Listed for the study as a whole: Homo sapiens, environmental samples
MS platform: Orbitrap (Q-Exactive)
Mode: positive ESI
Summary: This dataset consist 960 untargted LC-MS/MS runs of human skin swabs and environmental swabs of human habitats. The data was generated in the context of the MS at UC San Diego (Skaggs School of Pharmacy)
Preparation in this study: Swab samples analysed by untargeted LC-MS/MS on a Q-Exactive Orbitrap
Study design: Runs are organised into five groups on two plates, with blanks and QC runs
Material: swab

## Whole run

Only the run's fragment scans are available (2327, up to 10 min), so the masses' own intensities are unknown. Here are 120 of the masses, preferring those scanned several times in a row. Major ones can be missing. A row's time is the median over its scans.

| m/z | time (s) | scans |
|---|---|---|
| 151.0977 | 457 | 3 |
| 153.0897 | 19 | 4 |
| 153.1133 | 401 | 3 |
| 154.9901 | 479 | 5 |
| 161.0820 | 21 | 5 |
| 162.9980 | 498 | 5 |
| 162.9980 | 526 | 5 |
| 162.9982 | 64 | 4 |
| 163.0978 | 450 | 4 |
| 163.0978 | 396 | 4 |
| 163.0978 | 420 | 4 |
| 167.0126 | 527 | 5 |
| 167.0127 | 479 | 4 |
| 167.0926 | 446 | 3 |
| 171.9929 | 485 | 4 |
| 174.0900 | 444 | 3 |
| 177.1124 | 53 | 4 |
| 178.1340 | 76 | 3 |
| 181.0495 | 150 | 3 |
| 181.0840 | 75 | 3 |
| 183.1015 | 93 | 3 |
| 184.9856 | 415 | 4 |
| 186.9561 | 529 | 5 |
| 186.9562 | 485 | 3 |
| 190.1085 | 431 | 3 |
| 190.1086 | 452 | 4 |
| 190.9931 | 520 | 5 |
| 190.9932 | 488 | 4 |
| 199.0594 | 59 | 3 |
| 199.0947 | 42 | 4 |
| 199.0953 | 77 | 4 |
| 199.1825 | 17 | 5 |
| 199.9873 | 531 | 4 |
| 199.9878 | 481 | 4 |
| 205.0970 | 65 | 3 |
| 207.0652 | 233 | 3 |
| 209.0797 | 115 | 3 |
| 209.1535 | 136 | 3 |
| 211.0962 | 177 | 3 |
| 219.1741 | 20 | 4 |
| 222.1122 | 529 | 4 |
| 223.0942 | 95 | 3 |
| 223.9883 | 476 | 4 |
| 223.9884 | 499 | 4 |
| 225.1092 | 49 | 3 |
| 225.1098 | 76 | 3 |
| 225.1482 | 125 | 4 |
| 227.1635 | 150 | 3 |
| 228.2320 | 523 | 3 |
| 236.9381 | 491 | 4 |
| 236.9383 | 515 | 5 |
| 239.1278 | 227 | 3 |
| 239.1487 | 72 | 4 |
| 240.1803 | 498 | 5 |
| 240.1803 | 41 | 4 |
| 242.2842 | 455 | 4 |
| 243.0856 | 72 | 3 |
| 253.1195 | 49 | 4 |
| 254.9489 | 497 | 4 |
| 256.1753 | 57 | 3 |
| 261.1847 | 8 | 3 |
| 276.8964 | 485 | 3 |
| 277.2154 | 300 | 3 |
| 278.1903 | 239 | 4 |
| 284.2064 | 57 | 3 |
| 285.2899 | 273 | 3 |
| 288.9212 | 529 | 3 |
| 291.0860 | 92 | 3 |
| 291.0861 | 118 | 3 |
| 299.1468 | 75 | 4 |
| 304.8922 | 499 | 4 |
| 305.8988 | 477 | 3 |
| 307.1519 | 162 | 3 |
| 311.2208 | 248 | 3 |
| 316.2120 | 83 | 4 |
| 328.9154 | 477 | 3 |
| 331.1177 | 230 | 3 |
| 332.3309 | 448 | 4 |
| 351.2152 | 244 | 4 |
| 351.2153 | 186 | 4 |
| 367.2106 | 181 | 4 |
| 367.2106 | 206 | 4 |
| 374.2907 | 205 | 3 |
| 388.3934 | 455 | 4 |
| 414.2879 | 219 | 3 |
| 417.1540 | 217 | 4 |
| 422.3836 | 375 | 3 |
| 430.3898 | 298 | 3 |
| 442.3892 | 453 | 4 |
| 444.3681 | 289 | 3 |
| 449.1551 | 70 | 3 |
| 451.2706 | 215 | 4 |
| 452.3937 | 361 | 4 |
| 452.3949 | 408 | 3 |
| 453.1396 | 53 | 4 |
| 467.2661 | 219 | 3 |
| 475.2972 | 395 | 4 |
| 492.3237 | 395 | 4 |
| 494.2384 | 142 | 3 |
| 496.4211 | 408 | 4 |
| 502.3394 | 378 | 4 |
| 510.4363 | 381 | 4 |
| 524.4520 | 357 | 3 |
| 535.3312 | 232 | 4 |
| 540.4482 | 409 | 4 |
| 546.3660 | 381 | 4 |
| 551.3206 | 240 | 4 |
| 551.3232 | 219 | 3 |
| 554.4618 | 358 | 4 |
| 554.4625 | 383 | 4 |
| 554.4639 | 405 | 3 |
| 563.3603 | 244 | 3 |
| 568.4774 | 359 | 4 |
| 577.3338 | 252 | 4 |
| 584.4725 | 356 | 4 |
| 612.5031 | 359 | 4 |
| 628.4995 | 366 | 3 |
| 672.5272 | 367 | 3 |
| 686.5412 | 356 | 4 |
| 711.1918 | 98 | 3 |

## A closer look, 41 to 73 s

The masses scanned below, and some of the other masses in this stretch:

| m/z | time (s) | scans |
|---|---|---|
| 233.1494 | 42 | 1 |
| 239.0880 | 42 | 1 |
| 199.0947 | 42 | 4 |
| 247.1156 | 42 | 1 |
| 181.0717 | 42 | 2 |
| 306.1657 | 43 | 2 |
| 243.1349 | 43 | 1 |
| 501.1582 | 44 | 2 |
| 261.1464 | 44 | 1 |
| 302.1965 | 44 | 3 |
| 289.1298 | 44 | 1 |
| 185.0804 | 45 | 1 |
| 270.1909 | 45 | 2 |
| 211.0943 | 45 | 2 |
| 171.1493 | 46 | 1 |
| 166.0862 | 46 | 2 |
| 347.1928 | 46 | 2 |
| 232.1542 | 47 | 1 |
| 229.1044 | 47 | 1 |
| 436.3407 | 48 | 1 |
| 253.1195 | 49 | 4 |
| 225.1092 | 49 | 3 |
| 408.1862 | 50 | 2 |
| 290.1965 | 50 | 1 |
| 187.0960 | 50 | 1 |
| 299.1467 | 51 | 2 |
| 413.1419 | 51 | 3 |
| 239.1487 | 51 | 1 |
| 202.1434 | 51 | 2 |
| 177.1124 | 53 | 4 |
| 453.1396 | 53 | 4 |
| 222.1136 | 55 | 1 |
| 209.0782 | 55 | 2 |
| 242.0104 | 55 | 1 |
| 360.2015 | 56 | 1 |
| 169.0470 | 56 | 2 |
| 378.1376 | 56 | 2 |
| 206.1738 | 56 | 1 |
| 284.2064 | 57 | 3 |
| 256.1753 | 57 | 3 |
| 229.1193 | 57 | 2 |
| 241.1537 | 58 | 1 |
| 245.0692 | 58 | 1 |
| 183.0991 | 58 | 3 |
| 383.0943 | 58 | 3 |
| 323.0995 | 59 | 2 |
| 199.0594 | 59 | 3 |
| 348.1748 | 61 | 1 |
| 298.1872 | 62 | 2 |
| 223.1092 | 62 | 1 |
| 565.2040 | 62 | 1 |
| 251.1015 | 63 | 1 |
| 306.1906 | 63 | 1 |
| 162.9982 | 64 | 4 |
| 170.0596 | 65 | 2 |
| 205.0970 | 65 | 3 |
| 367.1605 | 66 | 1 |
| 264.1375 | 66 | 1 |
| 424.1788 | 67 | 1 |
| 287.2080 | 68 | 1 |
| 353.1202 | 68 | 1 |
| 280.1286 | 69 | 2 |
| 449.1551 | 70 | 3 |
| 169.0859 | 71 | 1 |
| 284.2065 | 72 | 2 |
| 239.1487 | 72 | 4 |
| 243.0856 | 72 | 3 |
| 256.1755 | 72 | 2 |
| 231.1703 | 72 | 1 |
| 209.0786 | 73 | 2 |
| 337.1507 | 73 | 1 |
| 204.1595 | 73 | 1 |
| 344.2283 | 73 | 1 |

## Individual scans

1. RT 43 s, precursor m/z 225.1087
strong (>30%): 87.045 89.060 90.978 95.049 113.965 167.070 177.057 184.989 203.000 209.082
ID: By mass alone: 89.060 C4H9O2+. No confident formula. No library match.

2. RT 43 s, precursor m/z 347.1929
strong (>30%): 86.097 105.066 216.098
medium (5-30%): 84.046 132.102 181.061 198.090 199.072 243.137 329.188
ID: Likely formula C14H26N4O6 ([M+H]+, ion C14H27N4O6+).
Fragment ions: 86.097: C5H12N+; 105.066: C3H9N2O2+; 132.102: C6H14NO2+; 181.061: C8H9N2O3+; 198.090: C11H10N4+•; 199.072: C8H11N2O4+; 216.098: C8H14N3O4+

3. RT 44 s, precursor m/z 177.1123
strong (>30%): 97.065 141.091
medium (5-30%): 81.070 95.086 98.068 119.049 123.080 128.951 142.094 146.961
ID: Likely formula C8H16O4 ([M+H]+, ion C8H17O4+).
Candidates for C8H16O4 [M+H]+, with the chance of each: 18% CC(O)C1(O)CCC(O)OC1C (in silico); 4% 2,3-Dihydropyrenophorolic acid, CC(O)CCC(O)CCC(=O)O; 78% other
Fragment ions: 81.070: C6H9+; 95.086: C7H11+; 97.065: C6H9O+; 123.080: C8H11O+ (loss of 3 H2O); 141.091: C8H13O2+ (loss of 2 H2O)

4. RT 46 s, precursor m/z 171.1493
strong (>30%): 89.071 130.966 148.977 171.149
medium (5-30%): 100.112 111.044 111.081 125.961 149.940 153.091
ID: Tentative composition C9H19N2O+. Much of the strong signal is not assigned to this ion.

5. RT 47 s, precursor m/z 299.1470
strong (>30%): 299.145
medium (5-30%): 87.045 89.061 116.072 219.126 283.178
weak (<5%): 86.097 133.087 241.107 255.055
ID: By mass alone: 87.045 C4H7O2+, 86.097 C5H12N+. No confident formula. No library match.

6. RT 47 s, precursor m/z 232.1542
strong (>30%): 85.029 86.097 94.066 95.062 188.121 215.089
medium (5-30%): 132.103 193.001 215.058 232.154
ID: Composition C11H22NO4+; not identified further. Much of the strong signal is not assigned to this ion.

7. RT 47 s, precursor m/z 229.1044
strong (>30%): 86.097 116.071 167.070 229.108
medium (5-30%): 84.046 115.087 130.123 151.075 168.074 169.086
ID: No confident formula. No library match.

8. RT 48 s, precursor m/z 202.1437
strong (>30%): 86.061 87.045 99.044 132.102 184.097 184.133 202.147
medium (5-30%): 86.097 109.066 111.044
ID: Likely formula C10H19NO3 ([M+H]+, ion C10H20NO3+).
Fragment ions: 86.061: C4H8NO+; 86.097: C5H12N+; 87.045: C4H7O2+; 99.044: C5H7O2+; 111.044: C6H7O2+; 132.102: C6H14NO2+ (loss of C4H6O); 184.133: C10H18NO2+ (loss of H2O)

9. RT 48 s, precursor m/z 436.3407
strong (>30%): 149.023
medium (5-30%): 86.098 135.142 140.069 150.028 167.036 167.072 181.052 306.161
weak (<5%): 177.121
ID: Tentative composition C26H46NO4+. This scan alone may not settle the call.
Fragment ions: 149.023: C8H5O3+

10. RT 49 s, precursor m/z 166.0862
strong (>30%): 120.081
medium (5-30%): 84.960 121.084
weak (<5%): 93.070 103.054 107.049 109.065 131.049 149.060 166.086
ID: Composition C9H12NO2+; not identified further.
Fragment ions: 120.081: C8H10N+ (loss of CH2O2); 166.086: C9H12NO2+ precursor

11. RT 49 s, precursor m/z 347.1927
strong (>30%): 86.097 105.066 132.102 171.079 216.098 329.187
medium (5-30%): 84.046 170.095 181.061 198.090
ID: Likely formula C14H26N4O6 ([M+H]+, ion C14H27N4O6+).
Fragment ions: 86.097: C5H12N+; 105.066: C3H9N2O2+; 132.102: C6H14NO2+; 171.079: C10H9N3+•; 181.061: C8H9N2O3+; 198.090: C11H10N4+•; 216.098: C8H14N3O4+

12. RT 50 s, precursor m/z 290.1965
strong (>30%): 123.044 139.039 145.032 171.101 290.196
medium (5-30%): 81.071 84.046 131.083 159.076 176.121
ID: No confident formula. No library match.

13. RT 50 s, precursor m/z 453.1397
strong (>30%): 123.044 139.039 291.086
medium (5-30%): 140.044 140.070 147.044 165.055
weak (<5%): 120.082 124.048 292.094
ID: Likely formula C21H24O11 ([M+H]+, ion C21H25O11+).
Candidates for C21H24O11 [M+H]+, with the chance of each: 50% Catechin 7-O-glucopyranoside, OCC1OC(Oc2cc(O)c3c(c2)OC(c2ccc(O)c(O)c2)C(O)C3)C(O)C(O)C1O; 17% Catechin-5-O-glucoside, OCC1OC(Oc2cc(O)cc3c2CC(O)C(c2ccc(O)c(O)c2)O3)C(O)C(O)C1O; 7% Catechin 4'-O-glucopyranoside, OCC1OC(Oc2ccc(C3Oc4cc(O)cc(O)c4CC3O)cc2O)C(O)C(O)C1O; 5% Catechin 3'-glucoside, OCC1OC(Oc2cc(C3Oc4cc(O)cc(O)c4CC3O)ccc2O)C(O)C(O)C1O; 21% other
Fragment ions: 123.044: C7H7O2+; 139.039: C7H7O3+; 147.044: C9H7O2+; 165.055: C9H9O3+; 291.086: C15H15O6+

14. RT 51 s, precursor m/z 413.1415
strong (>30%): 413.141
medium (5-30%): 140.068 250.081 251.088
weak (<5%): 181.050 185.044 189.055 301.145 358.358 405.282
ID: Likely formula C17H26O10 ([M+Na]+, ion C17H26NaO10+).
Candidates for C17H26O10 [M+Na]+, with the chance of each: 48% COc1cc(CC(O)CO)cc(OC)c1OC1OC(CO)C(O)C(O)C1O; 52% other
Fragment ions: 181.050: C9H9O4+; 185.044: C8H9O5+; 189.055: C11H9O3+; 250.081: C11H15NaO5+•; 251.088: C11H16NaO5+; 413.141: C17H26NaO10+ precursor

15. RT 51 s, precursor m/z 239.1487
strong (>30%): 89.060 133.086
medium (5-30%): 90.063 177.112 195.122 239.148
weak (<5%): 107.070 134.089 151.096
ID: Composition C10H23O6+; not identified further. May be an in-source fragment.
Fragment ions: 89.060: C4H9O2+; 133.086: C6H13O3+; 177.112: C8H17O4+ (loss of C2H6O2); 195.122: C8H19O5+ (loss of C2H4O); 239.148: C10H23O6+ precursor

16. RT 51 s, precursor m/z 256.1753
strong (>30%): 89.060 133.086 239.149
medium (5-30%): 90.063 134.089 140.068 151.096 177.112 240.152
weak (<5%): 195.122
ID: [M+NH4]+ of C10H22O6: pentaethylene glycol, OCCOCCOCCOCCOCCO.
Candidates for C10H22O6 [M+NH4]+, with the chance of each: 91% pentaethylene glycol, OCCOCCOCCOCCOCCO; 9% other
Fragment ions: 89.060: C4H9O2+ (*CCOCCO); 133.086: C6H13O3+ (*CCOCCOCCO); 151.096: C6H15O4+ (*OCCOCCOCCO); 177.112: C8H17O4+ (*CCOCCOCCOCCO); 195.122: C8H19O5+ (*OCCOCCOCCOCCO); 239.149: C10H23O6+ (loss of NH3)

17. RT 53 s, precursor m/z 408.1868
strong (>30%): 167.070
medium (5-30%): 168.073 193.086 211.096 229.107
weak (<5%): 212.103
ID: Appears at about the same time as scan 14, and the two masses fit one molecule, C17H26O10, as [M+Na]+ there and [M+NH4]+ here. Tentatively COc1cc(CC(O)CO)cc(OC)c1OC1OC(CO)C(O)C(O)C1O or a related isomer (C17H26O10, [M+NH4]+).
Fragment ions: 167.070: C9H11O3+; 193.086: C11H13O3+; 211.096: C11H15O4+; 229.107: C11H17O5+

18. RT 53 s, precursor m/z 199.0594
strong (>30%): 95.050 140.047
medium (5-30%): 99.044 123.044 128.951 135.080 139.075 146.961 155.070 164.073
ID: Formula C9H10O5, ion [M+H]+. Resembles Syringic acid (COc1cc(C(=O)O)cc(OC)c1O) but not peak for peak; possibly an isomer.
Fragment ions: 95.050: C6H7O+; 123.044: C7H7O2+ (loss of C2H4O3); 140.047: C7H8O3+•; 155.070: C8H11O3+ (loss of CO2)

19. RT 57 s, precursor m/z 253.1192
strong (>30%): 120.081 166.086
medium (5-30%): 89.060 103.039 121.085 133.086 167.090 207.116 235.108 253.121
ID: [M+H]+ of C12H16N2O4; probably Ser-phe, NC(CO)C(=O)NC(Cc1ccccc1)C(=O)O or a near isomer.
Fragment ions: 89.060: C4H9O2+; 103.039: C4H7O3+; 120.081: C8H10N+; 133.086: C6H13O3+; 166.086: C9H12NO2+ (loss of C3H5NO2); 235.108: C12H15N2O3+ (loss of H2O); 253.121: C12H17N2O4+ precursor

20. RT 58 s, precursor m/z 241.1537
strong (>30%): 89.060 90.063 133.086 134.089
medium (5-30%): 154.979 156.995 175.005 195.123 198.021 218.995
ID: By mass alone: 133.086 C6H13O3+, 89.060 C4H9O2+. No confident formula. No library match.

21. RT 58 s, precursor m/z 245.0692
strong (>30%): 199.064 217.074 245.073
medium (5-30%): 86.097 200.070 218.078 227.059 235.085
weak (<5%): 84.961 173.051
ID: Reads as metal adduct ion.

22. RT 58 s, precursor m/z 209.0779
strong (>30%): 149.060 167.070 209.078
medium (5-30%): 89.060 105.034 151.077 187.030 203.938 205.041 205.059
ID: Tentative composition C9H14NaO4+. This scan alone may not settle the call.

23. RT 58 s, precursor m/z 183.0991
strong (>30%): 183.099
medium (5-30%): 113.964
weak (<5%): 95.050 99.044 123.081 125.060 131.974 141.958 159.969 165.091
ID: Tentative composition C6H11N6O+. This scan alone may not settle the call.

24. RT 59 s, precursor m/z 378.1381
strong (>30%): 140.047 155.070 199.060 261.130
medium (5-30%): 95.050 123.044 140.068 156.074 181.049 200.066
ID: [M+NH4]+ of C15H20O10: Glucosyringic acid, COc1cc(C(=O)O)cc(OC)c1OC1OC(CO)C(O)C(O)C1O, or an isomer much like it.
Candidates for C15H20O10 [M+NH4]+, with the chance of each: 40% Glucosyringic acid, COc1cc(C(=O)O)cc(OC)c1OC1OC(CO)C(O)C(O)C1O; 12% Benzoic acid + 1O, 2MeO, O-Hex, COc1cc(C(=O)OC2OC(CO)C(O)C(O)C2O)cc(OC)c1O; 48% other
Fragment ions: 95.050: C6H7O+; 123.044: C7H7O2+; 140.047: C7H8O3+•; 155.070: C8H11O3+; 181.049: C9H9O4+; 199.060: C9H11O5+

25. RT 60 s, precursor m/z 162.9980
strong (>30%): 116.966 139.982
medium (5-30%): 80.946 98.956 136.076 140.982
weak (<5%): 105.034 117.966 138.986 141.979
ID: Reads as inorganic or metal-containing ion.

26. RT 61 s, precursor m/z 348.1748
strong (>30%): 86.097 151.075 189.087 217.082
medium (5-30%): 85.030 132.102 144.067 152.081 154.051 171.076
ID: By mass alone: 171.076 C7H11N2O3+, 132.102 C6H14NO2+, 86.097 C5H12N+. Tentative formulas, best first: C16H31NO3PS+ 0.10. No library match.

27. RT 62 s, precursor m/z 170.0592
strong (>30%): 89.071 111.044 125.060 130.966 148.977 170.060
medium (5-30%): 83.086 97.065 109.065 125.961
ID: Tentative composition C11H8NO+. This ion alone may not settle the call. Much of the strong signal is not assigned to this ion.

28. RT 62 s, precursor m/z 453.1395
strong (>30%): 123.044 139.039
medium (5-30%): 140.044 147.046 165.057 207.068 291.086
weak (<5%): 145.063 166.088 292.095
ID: Likely formula C21H24O11 ([M+H]+, ion C21H25O11+). This scan alone may not settle the call.
Candidates for C21H24O11 [M+H]+, with the chance of each: 16% Catechin-5-O-glucoside, OCC1OC(Oc2cc(O)cc3c2CC(O)C(c2ccc(O)c(O)c2)O3)C(O)C(O)C1O; 15% Catechin 7-O-glucopyranoside, OCC1OC(Oc2cc(O)c3c(c2)OC(c2ccc(O)c(O)c2)C(O)C3)C(O)C(O)C1O; 6% Catechin 3-O-glucose, OCC1OC(OC2Cc3c(O)cc(O)cc3OC2c2ccc(O)c(O)c2)C(O)C(O)C1O; 4% OCC1OC(CO)(OC2Cc3c(O)cc(O)cc3OC2c2ccc(O)c(O)c2)C(O)C1O; 4% Catechin 3'-glucoside, OCC1OC(Oc2cc(C3Oc4cc(O)cc(O)c4CC3O)ccc2O)C(O)C(O)C1O; 55% other
Fragment ions: 123.044: C7H7O2+; 139.039: C7H7O3+; 291.086: C15H15O6+

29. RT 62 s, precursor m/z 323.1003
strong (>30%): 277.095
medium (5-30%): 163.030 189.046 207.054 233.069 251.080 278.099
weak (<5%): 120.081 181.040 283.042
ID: Reads as metal adduct ion.

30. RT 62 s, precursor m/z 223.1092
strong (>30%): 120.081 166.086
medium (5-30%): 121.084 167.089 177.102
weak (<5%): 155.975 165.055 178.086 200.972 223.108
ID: Tentatively Glycyl-phenylalanine, NCC(=O)NC(Cc1ccccc1)C(=O)O or a related isomer (C11H14N2O3, [M+H]+).
Candidates for C11H14N2O3 [M+H]+, with the chance of each: 11% Glycyl-phenylalanine, NCC(=O)NC(Cc1ccccc1)C(=O)O; 89% other
Fragment ions: 120.081: C8H10N+; 166.086: C9H12NO2+ (loss of C2H3NO); 177.102: C10H13N2O+ (loss of CH2O2); 223.108: C11H15N2O3+ precursor

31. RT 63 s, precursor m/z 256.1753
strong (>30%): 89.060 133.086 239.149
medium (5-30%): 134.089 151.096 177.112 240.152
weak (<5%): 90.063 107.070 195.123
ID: [M+NH4]+ of C10H22O6: pentaethylene glycol, OCCOCCOCCOCCOCCO. Class: Organooxygen compounds.
Candidates for C10H22O6 [M+NH4]+, with the chance of each: 91% pentaethylene glycol, OCCOCCOCCOCCOCCO; 9% other
Fragment ions: 89.060: C4H9O2+ (*CCOCCO); 133.086: C6H13O3+ (*CCOCCOCCO); 151.096: C6H15O4+ (*OCCOCCOCCO); 177.112: C8H17O4+ (*CCOCCOCCOCCO); 195.123: C8H19O5+ (*OCCOCCOCCOCCO); 239.149: C10H23O6+ (loss of NH3)

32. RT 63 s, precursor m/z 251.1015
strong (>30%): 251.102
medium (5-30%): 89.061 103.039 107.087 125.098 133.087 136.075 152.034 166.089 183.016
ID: Tentative composition C10H16N2NaO4+. This scan alone may not settle the call.

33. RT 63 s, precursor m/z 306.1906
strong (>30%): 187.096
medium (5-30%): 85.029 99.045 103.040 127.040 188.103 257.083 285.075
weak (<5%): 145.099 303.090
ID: Tentative composition C14H28NO6+. This spectrum alone may not be enough to confirm it.
Fragment ions: 85.029: C4H5O2+; 187.096: C9H15O4+

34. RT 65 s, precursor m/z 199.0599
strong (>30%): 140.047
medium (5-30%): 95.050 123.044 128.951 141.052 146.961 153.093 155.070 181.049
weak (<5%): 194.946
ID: [M+H]+ of C9H10O5. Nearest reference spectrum Syringic acid, COc1cc(C(=O)O)cc(OC)c1O; the fit is partial, so an isomer is as likely.
Fragment ions: 95.050: C6H7O+; 123.044: C7H7O2+ (loss of C2H4O3); 140.047: C7H8O3+•; 155.070: C8H11O3+ (loss of CO2); 181.049: C9H9O4+ (loss of H2O)

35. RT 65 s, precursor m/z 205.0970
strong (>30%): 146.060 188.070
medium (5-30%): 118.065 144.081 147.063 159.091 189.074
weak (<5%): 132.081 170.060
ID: Neutral formula C11H12N2O2 ([M+H]+); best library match Tryptophan, SMILES NC(Cc1c[nH]c2ccccc12)C(=O)O. Could also be O=C(O)CNCc1c[nH]c2ccccc12.
Fragment ions: 118.065: C8H8N+ (loss of C3H5NO2); 132.081: C9H10N+ (loss of C2H3NO2); 144.081: C10H10N+ (loss of CH3NO2); 146.060: C9H8NO+ (loss of C2H5NO); 159.091: C10H11N2+ (loss of CH2O2); 170.060: C11H8NO+ (loss of H2O + NH3); 188.070: C11H10NO2+ (loss of NH3)

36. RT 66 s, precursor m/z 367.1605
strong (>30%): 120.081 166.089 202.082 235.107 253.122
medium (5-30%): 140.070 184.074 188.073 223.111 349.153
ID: By mass alone: 120.081 C8H10N+. No confident formula. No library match.

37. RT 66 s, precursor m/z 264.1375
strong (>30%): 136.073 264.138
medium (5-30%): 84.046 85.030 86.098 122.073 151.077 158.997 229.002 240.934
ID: No confident formula. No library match.

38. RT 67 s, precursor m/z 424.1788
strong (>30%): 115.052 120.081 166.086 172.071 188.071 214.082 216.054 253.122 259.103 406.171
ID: By mass alone: 172.071 C6H10N3O3+, 120.081 C8H10N+. No confident formula. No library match.

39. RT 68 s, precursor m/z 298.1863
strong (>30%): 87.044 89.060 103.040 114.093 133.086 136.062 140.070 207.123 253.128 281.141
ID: Composition C12H28NO7+; not identified further. This scan alone may not settle the call.

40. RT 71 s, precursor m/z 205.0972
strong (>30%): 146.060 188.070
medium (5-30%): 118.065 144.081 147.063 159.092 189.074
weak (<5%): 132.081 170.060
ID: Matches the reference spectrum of Tryptophan. Formula C11H12N2O2, ion [M+H]+, structure NC(Cc1c[nH]c2ccccc12)C(=O)O. Ambiguous: O=C(O)CNCc1c[nH]c2ccccc12 fits too.
Fragment ions: 118.065: C8H8N+ (loss of C3H5NO2); 132.081: C9H10N+ (loss of C2H3NO2); 144.081: C10H10N+ (loss of CH3NO2); 146.060: C9H8NO+ (loss of C2H5NO); 159.092: C10H11N2+ (loss of CH2O2); 170.060: C11H8NO+ (loss of H2O + NH3); 188.070: C11H10NO2+ (loss of NH3)

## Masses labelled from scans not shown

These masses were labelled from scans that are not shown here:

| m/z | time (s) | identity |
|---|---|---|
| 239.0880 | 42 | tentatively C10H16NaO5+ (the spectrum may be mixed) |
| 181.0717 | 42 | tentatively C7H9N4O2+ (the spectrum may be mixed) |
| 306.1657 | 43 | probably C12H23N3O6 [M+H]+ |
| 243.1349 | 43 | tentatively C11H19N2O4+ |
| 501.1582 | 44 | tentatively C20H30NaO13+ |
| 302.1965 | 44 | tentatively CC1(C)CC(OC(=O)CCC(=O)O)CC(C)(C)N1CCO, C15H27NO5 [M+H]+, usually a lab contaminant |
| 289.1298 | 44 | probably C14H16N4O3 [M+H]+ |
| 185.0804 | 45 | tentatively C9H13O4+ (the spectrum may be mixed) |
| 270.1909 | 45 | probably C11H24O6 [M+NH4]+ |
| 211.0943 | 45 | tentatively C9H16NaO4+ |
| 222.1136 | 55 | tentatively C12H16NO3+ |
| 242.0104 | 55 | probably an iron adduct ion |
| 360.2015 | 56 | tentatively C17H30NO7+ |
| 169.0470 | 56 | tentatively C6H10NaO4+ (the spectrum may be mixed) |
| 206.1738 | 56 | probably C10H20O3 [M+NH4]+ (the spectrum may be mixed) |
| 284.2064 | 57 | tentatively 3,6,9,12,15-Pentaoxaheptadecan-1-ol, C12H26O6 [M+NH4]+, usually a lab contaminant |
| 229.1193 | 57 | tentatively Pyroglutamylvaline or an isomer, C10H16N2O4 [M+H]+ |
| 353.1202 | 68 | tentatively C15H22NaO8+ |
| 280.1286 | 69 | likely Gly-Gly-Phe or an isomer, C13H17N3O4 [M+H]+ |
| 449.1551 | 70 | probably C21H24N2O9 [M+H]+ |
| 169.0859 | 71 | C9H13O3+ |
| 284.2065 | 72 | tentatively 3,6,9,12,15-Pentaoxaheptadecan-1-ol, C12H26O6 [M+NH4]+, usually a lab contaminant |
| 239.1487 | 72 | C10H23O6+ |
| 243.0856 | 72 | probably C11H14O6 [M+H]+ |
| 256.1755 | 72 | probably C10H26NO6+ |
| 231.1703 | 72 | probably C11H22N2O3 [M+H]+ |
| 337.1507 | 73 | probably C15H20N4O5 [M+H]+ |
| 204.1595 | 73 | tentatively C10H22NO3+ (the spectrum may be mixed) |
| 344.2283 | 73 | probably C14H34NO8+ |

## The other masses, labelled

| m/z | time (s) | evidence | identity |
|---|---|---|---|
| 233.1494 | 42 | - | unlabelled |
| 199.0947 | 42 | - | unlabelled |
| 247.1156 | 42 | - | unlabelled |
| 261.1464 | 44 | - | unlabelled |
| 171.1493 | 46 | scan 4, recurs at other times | tentatively C9H19N2O+ (the spectrum may be mixed) (perhaps background, or a peak's tail) |
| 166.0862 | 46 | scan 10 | C9H12NO2+ |
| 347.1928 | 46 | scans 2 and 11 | probably C14H26N4O6 [M+H]+ |
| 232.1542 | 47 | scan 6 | probably C11H22NO4+ (the spectrum may be mixed) |
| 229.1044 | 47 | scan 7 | unlabelled |
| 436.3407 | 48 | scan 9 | tentatively C26H46NO4+ |
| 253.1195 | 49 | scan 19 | likely Ser-phe or an isomer, C12H16N2O4 [M+H]+ |
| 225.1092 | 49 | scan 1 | unlabelled |
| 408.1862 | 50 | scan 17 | tentatively COc1cc(CC(O)CO)cc(OC)c1OC1OC(CO)C(O)C(O)C1O or an isomer, C17H26O10 [M+NH4]+ |
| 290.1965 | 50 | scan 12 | unlabelled |
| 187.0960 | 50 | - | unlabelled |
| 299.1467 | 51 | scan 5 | unlabelled |
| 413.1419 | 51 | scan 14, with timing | probably [M+Na]+ of the molecule that gives 408.1862 (tentatively COc1cc(CC(O)CO)cc(OC)c1OC1OC(CO)C(O)C(O)C1O or an isomer) |
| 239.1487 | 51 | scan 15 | C10H23O6+ |
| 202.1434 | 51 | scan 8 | probably C10H19NO3 [M+H]+ |
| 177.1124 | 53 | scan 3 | probably C8H16O4 [M+H]+ |
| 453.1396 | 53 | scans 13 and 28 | probably C21H24O11 [M+H]+ |
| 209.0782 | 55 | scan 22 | tentatively C9H14NaO4+ |
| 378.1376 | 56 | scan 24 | Glucosyringic acid or an isomer, C15H20O10 [M+NH4]+ |
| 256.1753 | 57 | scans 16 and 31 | pentaethylene glycol, C10H22O6 [M+NH4]+, usually a lab contaminant |
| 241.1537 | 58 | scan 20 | unlabelled |
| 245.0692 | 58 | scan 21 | probably a metal adduct ion |
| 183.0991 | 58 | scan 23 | tentatively C6H11N6O+ |
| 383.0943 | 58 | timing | probably [M+Na]+ of the molecule that gives 378.1376 (Glucosyringic acid or an isomer) |
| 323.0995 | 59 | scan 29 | probably a metal adduct ion |
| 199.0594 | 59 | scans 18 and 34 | tentatively Syringic acid or an isomer, C9H10O5 [M+H]+ |
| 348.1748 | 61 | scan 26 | unlabelled |
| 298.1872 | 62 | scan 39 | probably C12H28NO7+ |
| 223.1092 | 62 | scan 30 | tentatively Glycyl-phenylalanine or an isomer, C11H14N2O3 [M+H]+ |
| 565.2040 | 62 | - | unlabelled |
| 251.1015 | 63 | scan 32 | tentatively C10H16N2NaO4+ |
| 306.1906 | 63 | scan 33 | tentatively C14H28NO6+ |
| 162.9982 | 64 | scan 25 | probably an inorganic or metal-containing ion |
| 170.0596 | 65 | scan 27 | tentatively C11H8NO+ (the spectrum may be mixed) |
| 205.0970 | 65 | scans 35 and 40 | putatively Tryptophan or an isomer, C11H12N2O2 [M+H]+ |
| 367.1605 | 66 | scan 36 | unlabelled |
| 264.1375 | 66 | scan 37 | unlabelled |
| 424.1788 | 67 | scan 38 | unlabelled |
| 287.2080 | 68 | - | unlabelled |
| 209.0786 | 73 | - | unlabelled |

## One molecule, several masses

- At 50 s, 2 masses probably come from one molecule, tentatively COc1cc(CC(O)CO)cc(OC)c1OC1OC(CO)C(O)C(O)C1O or an isomer (C17H26O10): 408.1862 [M+NH4]+ and 413.1419 [M+Na]+.
- At 56 s, 2 masses probably come from one molecule, Glucosyringic acid or an isomer (C15H20O10): 378.1376 [M+NH4]+ and 383.0943 [M+Na]+.